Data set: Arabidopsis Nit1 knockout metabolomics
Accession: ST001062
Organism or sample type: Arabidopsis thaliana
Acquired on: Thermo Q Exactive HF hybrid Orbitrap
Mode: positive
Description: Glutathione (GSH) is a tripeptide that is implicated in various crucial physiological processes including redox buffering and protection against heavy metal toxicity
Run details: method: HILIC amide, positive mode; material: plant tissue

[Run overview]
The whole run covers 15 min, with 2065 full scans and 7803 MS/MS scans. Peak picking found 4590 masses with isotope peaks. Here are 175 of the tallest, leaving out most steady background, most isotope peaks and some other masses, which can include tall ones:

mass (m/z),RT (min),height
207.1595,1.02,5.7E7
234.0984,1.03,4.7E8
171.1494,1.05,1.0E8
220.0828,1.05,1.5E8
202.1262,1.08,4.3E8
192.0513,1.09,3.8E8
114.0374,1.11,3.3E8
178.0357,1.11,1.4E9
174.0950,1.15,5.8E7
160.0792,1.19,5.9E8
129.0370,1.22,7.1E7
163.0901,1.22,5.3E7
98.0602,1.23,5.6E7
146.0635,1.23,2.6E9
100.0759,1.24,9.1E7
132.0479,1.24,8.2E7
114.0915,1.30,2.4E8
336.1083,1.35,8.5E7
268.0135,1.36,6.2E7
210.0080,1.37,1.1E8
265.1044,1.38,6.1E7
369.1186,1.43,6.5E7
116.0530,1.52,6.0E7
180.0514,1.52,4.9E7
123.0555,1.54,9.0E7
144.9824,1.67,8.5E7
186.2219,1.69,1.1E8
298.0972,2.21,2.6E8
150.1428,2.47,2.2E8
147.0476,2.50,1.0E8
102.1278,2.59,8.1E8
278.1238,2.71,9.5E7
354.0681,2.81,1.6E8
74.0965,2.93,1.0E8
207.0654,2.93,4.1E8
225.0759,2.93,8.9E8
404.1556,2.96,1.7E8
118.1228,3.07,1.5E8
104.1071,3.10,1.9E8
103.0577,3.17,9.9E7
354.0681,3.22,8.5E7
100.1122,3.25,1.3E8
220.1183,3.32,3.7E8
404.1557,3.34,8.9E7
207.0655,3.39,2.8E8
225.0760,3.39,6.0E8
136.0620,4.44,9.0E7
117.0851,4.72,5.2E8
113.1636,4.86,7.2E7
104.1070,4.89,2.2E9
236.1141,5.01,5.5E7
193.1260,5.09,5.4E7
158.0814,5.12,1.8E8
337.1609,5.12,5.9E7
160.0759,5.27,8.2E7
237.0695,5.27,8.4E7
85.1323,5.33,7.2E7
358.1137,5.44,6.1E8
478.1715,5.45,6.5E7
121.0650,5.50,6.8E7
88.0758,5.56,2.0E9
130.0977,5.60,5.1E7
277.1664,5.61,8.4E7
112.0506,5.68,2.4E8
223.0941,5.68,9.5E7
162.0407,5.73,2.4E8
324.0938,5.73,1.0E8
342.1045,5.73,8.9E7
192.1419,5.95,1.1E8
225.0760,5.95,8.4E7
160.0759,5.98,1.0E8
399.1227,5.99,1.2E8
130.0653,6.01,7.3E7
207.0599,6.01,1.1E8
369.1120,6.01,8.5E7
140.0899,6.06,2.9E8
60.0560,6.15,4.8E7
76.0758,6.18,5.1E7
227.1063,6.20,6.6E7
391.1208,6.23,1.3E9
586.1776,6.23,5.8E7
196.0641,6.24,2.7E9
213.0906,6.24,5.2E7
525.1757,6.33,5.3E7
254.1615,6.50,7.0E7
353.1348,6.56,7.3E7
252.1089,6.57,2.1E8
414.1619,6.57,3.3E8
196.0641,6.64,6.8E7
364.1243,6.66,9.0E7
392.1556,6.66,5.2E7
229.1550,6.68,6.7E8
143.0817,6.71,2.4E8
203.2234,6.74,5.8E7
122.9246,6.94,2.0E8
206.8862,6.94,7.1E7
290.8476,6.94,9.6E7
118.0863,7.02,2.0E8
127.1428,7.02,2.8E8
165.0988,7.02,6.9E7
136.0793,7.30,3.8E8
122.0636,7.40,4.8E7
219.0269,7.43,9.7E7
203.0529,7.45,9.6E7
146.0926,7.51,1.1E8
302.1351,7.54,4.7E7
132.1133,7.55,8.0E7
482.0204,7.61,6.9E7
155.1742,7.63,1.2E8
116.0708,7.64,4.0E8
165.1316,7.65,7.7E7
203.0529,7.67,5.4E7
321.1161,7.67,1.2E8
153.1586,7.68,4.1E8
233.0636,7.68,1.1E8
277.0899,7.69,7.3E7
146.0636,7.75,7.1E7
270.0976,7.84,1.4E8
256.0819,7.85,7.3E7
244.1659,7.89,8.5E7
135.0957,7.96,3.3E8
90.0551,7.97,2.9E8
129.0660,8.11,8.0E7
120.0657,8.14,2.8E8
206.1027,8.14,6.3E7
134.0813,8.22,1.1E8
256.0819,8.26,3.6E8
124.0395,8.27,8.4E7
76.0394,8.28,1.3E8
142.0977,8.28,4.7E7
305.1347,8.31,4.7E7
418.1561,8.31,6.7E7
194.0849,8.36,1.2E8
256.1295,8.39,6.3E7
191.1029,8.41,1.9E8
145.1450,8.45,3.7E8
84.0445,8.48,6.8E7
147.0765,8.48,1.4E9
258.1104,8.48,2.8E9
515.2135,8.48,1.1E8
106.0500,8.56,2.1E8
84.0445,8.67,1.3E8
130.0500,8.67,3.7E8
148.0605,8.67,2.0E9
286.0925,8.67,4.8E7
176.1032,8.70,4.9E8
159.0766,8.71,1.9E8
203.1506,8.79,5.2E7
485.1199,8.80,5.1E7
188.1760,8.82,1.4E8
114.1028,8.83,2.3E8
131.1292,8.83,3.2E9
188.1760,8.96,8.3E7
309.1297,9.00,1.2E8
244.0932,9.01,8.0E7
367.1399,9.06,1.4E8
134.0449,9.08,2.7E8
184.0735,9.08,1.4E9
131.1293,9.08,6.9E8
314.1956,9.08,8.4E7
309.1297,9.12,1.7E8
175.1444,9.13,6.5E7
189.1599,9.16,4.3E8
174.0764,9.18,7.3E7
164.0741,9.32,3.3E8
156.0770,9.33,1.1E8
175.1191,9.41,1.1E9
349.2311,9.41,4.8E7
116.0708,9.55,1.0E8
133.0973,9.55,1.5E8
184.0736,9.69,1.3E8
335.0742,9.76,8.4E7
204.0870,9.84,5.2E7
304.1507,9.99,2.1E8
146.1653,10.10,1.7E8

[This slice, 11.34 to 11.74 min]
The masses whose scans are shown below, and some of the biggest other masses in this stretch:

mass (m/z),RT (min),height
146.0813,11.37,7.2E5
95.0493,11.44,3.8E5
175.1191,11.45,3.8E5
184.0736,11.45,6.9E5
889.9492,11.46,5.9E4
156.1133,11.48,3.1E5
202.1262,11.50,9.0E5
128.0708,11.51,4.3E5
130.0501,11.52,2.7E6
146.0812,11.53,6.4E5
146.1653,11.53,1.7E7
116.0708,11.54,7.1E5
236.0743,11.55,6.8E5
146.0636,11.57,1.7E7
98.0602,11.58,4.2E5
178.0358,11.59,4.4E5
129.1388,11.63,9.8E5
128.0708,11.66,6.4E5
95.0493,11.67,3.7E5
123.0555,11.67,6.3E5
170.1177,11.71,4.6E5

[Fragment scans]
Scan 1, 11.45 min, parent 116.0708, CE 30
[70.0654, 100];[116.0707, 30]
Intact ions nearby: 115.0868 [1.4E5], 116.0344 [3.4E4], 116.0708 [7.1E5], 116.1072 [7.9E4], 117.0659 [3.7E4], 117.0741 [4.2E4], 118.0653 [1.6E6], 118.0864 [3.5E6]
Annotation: The ion is C5H10NO2+. Estimated probability 1.00. Class: Carboxylic acids and derivatives. May be an in-source fragment.

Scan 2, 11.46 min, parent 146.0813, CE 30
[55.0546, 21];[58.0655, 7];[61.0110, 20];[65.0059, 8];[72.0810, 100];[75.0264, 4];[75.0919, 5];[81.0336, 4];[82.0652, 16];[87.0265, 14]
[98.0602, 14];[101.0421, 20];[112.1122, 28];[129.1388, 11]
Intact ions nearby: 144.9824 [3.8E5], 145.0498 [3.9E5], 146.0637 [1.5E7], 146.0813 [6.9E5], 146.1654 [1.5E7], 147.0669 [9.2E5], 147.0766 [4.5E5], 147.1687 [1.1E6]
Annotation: Ion C6H12NO3+, likely [M+H]+ of C6H11NO3; structure open. Estimated probability 0.90. Class: Carboxylic acids and derivatives.

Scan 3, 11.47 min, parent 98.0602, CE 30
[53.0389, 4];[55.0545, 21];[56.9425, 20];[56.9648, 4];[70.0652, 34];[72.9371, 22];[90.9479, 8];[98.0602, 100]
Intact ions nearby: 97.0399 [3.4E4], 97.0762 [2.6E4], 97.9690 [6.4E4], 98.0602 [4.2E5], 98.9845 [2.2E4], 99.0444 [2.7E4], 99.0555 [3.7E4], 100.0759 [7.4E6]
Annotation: The ion is C5H8NO+. May be an in-source fragment. Estimated probability 1.00.

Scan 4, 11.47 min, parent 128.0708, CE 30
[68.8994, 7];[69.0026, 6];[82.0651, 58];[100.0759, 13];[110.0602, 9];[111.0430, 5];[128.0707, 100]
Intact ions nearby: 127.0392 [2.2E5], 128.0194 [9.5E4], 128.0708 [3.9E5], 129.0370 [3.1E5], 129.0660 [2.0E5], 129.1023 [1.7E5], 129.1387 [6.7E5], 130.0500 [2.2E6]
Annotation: The ion is C6H10NO2+. Estimated probability 1.00.

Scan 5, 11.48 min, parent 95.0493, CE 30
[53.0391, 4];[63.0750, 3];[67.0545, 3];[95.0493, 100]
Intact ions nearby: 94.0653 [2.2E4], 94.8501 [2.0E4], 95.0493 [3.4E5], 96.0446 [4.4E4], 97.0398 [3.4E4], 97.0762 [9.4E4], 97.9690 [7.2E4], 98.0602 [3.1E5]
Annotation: The ion is C6H7O+. May be an in-source fragment. Estimated probability 1.00.

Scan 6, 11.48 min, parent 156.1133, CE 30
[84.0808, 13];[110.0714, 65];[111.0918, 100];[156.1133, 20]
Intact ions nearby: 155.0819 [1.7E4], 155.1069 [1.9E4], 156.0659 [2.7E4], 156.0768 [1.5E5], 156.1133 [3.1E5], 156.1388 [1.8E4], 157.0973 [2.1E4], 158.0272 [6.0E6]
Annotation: The ion is C7H14N3O+. Estimated probability 0.97.

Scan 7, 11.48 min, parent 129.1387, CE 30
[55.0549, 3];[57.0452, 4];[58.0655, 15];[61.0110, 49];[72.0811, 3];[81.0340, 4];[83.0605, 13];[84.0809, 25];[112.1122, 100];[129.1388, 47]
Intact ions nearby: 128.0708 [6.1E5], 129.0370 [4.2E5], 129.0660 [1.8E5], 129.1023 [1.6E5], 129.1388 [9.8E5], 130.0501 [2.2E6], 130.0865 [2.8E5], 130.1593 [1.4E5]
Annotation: The ion is C7H17N2+. Estimated probability 1.00. Class: Organonitrogen compounds. May be an in-source fragment.

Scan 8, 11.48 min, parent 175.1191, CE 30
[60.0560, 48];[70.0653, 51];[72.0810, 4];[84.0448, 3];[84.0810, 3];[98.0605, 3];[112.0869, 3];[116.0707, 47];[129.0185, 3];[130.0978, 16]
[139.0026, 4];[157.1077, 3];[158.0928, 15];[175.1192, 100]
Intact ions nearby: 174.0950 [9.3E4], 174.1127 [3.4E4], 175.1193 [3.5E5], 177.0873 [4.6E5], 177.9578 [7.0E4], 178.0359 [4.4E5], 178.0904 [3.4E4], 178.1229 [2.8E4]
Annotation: Neutral formula C6H14N4O2 ([M+H]+); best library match Arginine, SMILES NC(N)=NCCCC(N)C(=O)O.

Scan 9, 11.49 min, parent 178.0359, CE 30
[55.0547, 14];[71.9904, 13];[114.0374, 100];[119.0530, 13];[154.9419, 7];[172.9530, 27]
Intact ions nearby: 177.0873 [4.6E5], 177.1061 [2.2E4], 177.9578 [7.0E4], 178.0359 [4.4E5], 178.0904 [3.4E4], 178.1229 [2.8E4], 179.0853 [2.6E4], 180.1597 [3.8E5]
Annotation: [M+H]+ of C6H11NOS2: sulforaphane, C[S+]([O-])CCCCN=C=S, or an isomer much like it. Estimated probability 0.94.
Candidates for C6H11NOS2 [M+H]+, with the chance of each:
- 0.46 sulforaphane, C[S+]([O-])CCCCN=C=S
- 0.54 not listed

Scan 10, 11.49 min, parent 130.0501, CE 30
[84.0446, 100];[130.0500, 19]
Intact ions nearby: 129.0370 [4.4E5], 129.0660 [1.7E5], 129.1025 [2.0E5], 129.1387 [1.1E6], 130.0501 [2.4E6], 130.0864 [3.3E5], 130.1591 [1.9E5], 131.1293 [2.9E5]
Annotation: The ion is C5H8NO3+. Estimated probability 1.00.

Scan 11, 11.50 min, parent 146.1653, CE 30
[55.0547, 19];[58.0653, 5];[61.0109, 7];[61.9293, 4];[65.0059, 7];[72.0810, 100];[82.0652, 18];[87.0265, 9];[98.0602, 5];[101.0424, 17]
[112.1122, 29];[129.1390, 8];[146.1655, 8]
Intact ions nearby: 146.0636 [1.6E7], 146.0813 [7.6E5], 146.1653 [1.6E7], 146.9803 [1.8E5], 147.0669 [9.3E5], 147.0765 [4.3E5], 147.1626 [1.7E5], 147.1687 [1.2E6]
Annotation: Putatively spermidine (C7H19N3, [M+H]+): C(N)CCCNCCCN. Class: Organic nitrogen compounds / Organonitrogen compounds.

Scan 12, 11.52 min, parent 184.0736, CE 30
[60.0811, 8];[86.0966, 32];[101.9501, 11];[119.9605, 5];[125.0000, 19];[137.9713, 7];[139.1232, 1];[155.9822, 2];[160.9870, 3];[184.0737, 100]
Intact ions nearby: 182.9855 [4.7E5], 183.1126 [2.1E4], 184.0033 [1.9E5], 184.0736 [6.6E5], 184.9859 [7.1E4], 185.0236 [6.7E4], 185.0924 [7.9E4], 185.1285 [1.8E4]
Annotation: C5H15NO4P, seen as [M]+; assigned to Phosphocholine, C[N+](C)(C)CCOP(=O)([O-])O. Estimated probability 0.98.
Candidates for C5H14NO4P [M]+, with the chance of each:
- 0.98 Phosphocholine, C[N+](C)(C)CCOP(=O)([O-])O
- 0.02 not listed

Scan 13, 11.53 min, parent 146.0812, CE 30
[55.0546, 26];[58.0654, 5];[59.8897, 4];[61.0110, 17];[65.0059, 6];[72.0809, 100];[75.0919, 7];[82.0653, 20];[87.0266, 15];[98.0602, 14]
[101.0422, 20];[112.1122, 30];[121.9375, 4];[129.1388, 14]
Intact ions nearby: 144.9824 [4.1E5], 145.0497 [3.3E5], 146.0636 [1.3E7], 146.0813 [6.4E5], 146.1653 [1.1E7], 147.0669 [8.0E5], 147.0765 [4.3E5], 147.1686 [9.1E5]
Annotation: Ion C6H12NO3+, likely [M+H]+ of C6H11NO3; structure open. Estimated probability 0.90. Class: Carboxylic acids and derivatives.

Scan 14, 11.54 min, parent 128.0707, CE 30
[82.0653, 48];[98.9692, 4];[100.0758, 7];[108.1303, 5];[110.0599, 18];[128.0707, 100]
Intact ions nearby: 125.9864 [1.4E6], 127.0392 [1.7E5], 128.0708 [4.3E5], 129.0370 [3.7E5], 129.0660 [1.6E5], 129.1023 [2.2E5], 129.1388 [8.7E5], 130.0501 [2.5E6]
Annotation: Ion C6H10NO2+, likely [M+H]+ of C6H9NO2; structure open. Estimated probability 0.83.

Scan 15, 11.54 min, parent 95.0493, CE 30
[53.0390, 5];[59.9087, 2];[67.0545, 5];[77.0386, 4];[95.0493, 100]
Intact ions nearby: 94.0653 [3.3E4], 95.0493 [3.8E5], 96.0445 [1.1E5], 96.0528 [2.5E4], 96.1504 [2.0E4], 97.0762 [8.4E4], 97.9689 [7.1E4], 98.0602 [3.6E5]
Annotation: The ion is C6H7O+. May be an in-source fragment. Estimated probability 1.00.

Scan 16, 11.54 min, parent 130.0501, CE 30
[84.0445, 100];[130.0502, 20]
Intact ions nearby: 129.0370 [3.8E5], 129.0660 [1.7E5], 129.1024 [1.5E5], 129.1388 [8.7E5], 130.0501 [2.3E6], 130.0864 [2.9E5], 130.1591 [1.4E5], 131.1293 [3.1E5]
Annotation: The ion is C5H8NO3+. Estimated probability 1.00.
Candidates for C5H7NO3 [M+H]+, with the chance of each:
- 0.30 Pyroglutamic acid, O=C1CCC(C(=O)O)N1
- 0.04 2-methylidene-1,3-oxazolidine-4-carboxylic acid, C=C1NC(C(=O)O)CO1
- 0.66 not listed

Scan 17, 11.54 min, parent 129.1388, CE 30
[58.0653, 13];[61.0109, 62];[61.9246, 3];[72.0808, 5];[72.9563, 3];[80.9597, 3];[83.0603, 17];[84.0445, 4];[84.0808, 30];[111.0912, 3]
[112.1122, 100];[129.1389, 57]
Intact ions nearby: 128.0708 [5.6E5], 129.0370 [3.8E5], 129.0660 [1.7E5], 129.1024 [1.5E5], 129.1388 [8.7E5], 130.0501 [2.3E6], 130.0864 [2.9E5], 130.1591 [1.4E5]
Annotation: Ion C7H17N2+, likely [M+H]+ of C7H16N2; structure open. Estimated probability 0.92. Class: Organonitrogen compounds.
Candidates for C7H16N2 [M+H]+, with the chance of each:
- 0.23 3-pyrrolidin-1-ylpropan-1-amine, NCCCN1CCCC1
- 0.77 not listed

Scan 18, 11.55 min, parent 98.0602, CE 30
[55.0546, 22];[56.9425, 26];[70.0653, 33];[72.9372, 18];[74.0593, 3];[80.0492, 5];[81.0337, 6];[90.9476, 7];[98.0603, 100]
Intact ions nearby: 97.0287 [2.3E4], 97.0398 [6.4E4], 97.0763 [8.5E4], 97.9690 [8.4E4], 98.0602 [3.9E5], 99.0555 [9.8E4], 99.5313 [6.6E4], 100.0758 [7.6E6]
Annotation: The ion is C5H8NO+. May be an in-source fragment. Estimated probability 1.00.

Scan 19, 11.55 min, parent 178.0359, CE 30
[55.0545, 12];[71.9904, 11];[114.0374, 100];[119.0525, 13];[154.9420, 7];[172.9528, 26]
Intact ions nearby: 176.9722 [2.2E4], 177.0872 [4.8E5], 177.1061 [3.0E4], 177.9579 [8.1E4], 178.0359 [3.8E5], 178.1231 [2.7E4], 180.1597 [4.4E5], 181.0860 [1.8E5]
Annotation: Neutral formula C6H11NOS2 ([M+H]+); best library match sulforaphane, SMILES N(=C=S)CCCCS(C)=O.

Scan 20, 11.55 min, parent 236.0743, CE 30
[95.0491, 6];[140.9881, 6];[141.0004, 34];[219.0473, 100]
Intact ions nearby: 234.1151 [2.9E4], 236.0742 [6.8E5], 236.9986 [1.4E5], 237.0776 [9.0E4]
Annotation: C12H10O2S, seen as [M+NH4]+; assigned to Diphenylsulfone, O=S(=O)(c1ccccc1)c1ccccc1. Estimated probability 0.95. Class: Benzene and substituted derivatives.
Candidates for C12H10O2S [M+NH4]+, with the chance of each:
- 0.95 Diphenylsulfone, O=S(=O)(c1ccccc1)c1ccccc1
- 0.05 not listed

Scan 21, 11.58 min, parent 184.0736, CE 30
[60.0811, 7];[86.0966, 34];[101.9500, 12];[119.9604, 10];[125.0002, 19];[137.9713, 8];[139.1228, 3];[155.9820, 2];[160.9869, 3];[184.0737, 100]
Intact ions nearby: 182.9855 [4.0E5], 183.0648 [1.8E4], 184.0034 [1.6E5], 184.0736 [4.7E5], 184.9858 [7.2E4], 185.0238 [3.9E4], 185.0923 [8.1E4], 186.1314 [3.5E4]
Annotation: C5H15NO4P, seen as [M]+; assigned to Phosphocholine, C[N+](C)(C)CCOP(=O)([O-])O. Estimated probability 0.98.
Candidates for C5H14NO4P [M]+, with the chance of each:
- 0.98 Phosphocholine, C[N+](C)(C)CCOP(=O)([O-])O
- 0.02 not listed

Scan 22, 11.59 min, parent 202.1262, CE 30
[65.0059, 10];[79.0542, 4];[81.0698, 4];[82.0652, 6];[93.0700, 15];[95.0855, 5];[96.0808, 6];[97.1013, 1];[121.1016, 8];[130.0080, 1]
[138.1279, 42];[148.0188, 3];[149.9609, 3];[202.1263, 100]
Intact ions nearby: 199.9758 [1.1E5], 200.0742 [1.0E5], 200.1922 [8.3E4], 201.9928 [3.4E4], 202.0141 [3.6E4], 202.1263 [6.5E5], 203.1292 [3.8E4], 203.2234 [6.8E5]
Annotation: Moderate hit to 9-methanesulfinylnonanenitrile, C(CCCCCCCC#N)S(C)=O; C10H19NOS as [M+H]+. The formula is firmer than the structure. Compound class: Organosulfur compounds > Sulfoxides.

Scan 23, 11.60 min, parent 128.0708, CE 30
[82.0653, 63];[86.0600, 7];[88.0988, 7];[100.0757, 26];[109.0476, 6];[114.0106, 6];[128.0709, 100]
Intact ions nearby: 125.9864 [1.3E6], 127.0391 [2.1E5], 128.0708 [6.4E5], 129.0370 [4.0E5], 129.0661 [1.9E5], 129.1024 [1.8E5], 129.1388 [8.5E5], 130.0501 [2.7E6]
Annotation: The ion is C6H10NO2+. Estimated probability 1.00.

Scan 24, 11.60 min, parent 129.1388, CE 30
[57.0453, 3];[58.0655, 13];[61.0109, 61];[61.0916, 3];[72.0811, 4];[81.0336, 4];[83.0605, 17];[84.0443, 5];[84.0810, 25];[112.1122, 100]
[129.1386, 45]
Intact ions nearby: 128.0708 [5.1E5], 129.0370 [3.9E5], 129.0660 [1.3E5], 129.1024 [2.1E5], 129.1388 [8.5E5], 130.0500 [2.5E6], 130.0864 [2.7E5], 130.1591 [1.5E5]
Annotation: The ion is C7H17N2+. Another ion of the same compound would help confirm this. Estimated probability 0.98.

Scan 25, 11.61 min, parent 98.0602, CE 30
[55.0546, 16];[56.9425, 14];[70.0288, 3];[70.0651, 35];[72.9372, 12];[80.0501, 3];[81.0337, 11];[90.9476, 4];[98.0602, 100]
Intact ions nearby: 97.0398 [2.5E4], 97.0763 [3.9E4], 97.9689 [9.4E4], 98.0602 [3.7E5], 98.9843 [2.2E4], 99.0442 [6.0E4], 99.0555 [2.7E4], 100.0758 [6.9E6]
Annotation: The ion is C5H8NO+. Estimated probability 1.00.

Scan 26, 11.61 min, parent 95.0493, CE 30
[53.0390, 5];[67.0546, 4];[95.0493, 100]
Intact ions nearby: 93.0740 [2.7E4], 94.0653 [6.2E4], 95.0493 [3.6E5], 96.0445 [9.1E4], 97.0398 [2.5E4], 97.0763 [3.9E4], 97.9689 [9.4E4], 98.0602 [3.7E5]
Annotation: The ion is C6H7O+. May be an in-source fragment. Estimated probability 1.00.

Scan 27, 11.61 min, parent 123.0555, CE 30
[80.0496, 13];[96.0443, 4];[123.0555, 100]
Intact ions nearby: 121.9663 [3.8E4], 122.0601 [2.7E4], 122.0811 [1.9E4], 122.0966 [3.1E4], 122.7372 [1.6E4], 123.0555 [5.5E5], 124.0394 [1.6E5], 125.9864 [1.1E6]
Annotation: C6H6N2O, seen as [M+H]+; assigned to Nicotinamide, NC(=O)c1cccnc1. Estimated probability 0.93. Class: Pyridines and derivatives.
Candidates for C6H6N2O [M+H]+, with the chance of each:
- 0.93 Nicotinamide, NC(=O)c1cccnc1
- 0.04 Isonicotinamide, NC(=O)c1ccncc1
- 0.03 not listed

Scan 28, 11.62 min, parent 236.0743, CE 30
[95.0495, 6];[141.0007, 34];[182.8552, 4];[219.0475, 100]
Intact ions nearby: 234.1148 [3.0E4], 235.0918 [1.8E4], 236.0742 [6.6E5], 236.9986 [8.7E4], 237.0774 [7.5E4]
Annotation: C12H10O2S, seen as [M+NH4]+; assigned to Diphenylsulfone, O=S(=O)(c1ccccc1)c1ccccc1. Estimated probability 0.95.
Candidates for C12H10O2S [M+NH4]+, with the chance of each:
- 0.95 Diphenylsulfone, O=S(=O)(c1ccccc1)c1ccccc1
- 0.05 not listed

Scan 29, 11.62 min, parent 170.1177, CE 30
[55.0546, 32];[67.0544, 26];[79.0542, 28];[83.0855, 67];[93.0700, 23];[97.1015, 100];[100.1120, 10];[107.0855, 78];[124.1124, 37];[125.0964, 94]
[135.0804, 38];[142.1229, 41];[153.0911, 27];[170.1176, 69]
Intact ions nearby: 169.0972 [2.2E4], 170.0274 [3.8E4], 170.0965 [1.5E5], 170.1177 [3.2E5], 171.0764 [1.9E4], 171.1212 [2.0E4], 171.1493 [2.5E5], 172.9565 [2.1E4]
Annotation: The ion is C9H16NO2+. Estimated probability 1.00.
Candidates for C9H17NO3 [M+H-H2O]+, with the chance of each:
- 0.10 9-amino-9-oxononanoic acid, NC(=O)CCCCCCCC(=O)O
- 0.90 not listed

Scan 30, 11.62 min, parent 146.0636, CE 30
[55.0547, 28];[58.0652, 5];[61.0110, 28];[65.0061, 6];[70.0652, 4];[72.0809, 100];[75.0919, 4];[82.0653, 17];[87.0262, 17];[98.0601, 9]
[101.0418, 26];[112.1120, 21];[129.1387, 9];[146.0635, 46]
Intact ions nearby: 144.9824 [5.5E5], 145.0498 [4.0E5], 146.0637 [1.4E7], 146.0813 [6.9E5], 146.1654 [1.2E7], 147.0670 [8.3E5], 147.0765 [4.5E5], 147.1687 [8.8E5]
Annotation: The ion is C6H12NOS+. Estimated probability 1.00. Class: Sulfoxides.

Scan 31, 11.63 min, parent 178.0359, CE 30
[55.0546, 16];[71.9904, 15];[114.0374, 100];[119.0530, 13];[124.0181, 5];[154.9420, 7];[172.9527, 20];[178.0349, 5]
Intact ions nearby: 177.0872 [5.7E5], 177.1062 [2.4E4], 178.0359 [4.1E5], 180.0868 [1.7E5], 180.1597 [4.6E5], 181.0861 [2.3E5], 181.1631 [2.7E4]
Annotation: Level 2: sulforaphane | C6H11NOS2 | [M+H]+ | C(CCCS(C)=O)N=C=S. (Sulfoxides)

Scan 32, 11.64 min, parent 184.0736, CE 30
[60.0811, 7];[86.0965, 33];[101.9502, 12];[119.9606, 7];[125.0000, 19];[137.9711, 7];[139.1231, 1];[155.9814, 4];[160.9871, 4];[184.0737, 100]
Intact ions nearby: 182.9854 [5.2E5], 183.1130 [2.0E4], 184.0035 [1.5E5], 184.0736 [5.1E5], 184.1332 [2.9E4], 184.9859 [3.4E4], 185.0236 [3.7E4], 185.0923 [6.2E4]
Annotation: C5H15NO4P, seen as [M]+; assigned to Phosphocholine, C[N+](C)(C)CCOP(=O)([O-])O. Estimated probability 0.98.
Candidates for C5H14NO4P [M]+, with the chance of each:
- 0.98 Phosphocholine, C[N+](C)(C)CCOP(=O)([O-])O
- 0.02 not listed

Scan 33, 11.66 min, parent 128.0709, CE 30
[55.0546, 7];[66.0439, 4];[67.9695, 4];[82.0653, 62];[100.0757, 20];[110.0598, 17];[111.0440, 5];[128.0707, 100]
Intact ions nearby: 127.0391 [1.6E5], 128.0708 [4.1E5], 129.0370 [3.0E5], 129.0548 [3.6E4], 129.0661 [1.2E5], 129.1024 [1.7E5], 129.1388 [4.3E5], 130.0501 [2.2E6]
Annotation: The ion is C6H10NO2+. Estimated probability 1.00.

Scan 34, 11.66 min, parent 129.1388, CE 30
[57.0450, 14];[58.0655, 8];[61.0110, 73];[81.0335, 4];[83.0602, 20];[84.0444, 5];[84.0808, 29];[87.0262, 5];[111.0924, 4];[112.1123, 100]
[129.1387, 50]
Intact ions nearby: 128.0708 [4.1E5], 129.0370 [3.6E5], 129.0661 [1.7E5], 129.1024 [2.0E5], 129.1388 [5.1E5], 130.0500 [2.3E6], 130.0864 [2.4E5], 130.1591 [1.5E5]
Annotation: The ion is C7H17N2+. May be an in-source fragment. Estimated probability 1.00.

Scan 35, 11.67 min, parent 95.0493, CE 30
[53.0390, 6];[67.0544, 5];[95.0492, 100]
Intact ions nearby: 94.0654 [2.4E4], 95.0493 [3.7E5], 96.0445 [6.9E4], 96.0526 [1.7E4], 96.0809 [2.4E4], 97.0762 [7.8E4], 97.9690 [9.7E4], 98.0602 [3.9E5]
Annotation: The ion is C6H7O+. May be an in-source fragment. Estimated probability 1.00.

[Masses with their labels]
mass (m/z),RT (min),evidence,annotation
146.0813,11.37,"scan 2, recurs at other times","probably C6H11NO3 [M+H]+ (perhaps background, or a peak's tail)"
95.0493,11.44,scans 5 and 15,C6H7O+
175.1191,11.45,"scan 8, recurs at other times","putatively Arginine, C6H14N4O2 [M+H]+ (perhaps background, or a peak's tail)"
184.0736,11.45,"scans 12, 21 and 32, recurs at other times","Phosphocholine, C5H15NO4P [M]+ (perhaps background, or a peak's tail)"
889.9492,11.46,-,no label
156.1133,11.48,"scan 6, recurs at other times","C7H14N3O+ (perhaps background, or a peak's tail)"
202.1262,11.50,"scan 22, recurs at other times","tentatively 9-methanesulfinylnonanenitrile or an isomer, C10H19NOS [M+H]+ (perhaps background, or a peak's tail)"
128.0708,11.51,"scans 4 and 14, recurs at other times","probably C6H9NO2 [M+H]+ (perhaps background, or a peak's tail)"
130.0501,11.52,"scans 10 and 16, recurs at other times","C5H8NO3+ (perhaps background, or a peak's tail)"
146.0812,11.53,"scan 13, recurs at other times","probably C6H11NO3 [M+H]+ (perhaps background, or a peak's tail)"
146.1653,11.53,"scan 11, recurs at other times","putatively spermidine, C7H19N3 [M+H]+ (perhaps background, or a peak's tail)"
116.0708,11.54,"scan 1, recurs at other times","C5H10NO2+ (perhaps background, or a peak's tail)"
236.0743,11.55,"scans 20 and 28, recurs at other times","Diphenylsulfone, C12H10O2S [M+NH4]+, usually a lab contaminant (perhaps background, or a peak's tail)"
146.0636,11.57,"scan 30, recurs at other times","C6H12NOS+ (perhaps background, or a peak's tail)"
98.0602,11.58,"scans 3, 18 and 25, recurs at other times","C5H8NO+ (perhaps background, or a peak's tail)"
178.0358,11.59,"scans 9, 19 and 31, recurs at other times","sulforaphane or an isomer, C6H11NOS2 [M+H]+ (perhaps background, or a peak's tail)"
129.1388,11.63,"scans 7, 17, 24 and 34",probably C7H16N2 [M+H]+
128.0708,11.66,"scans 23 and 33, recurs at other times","C6H10NO2+ (perhaps background, or a peak's tail)"
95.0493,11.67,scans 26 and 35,C6H7O+
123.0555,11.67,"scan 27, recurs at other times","Nicotinamide, C6H6N2O [M+H]+ (perhaps background, or a peak's tail)"
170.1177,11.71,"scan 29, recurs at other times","C9H16NO2+ (perhaps background, or a peak's tail)"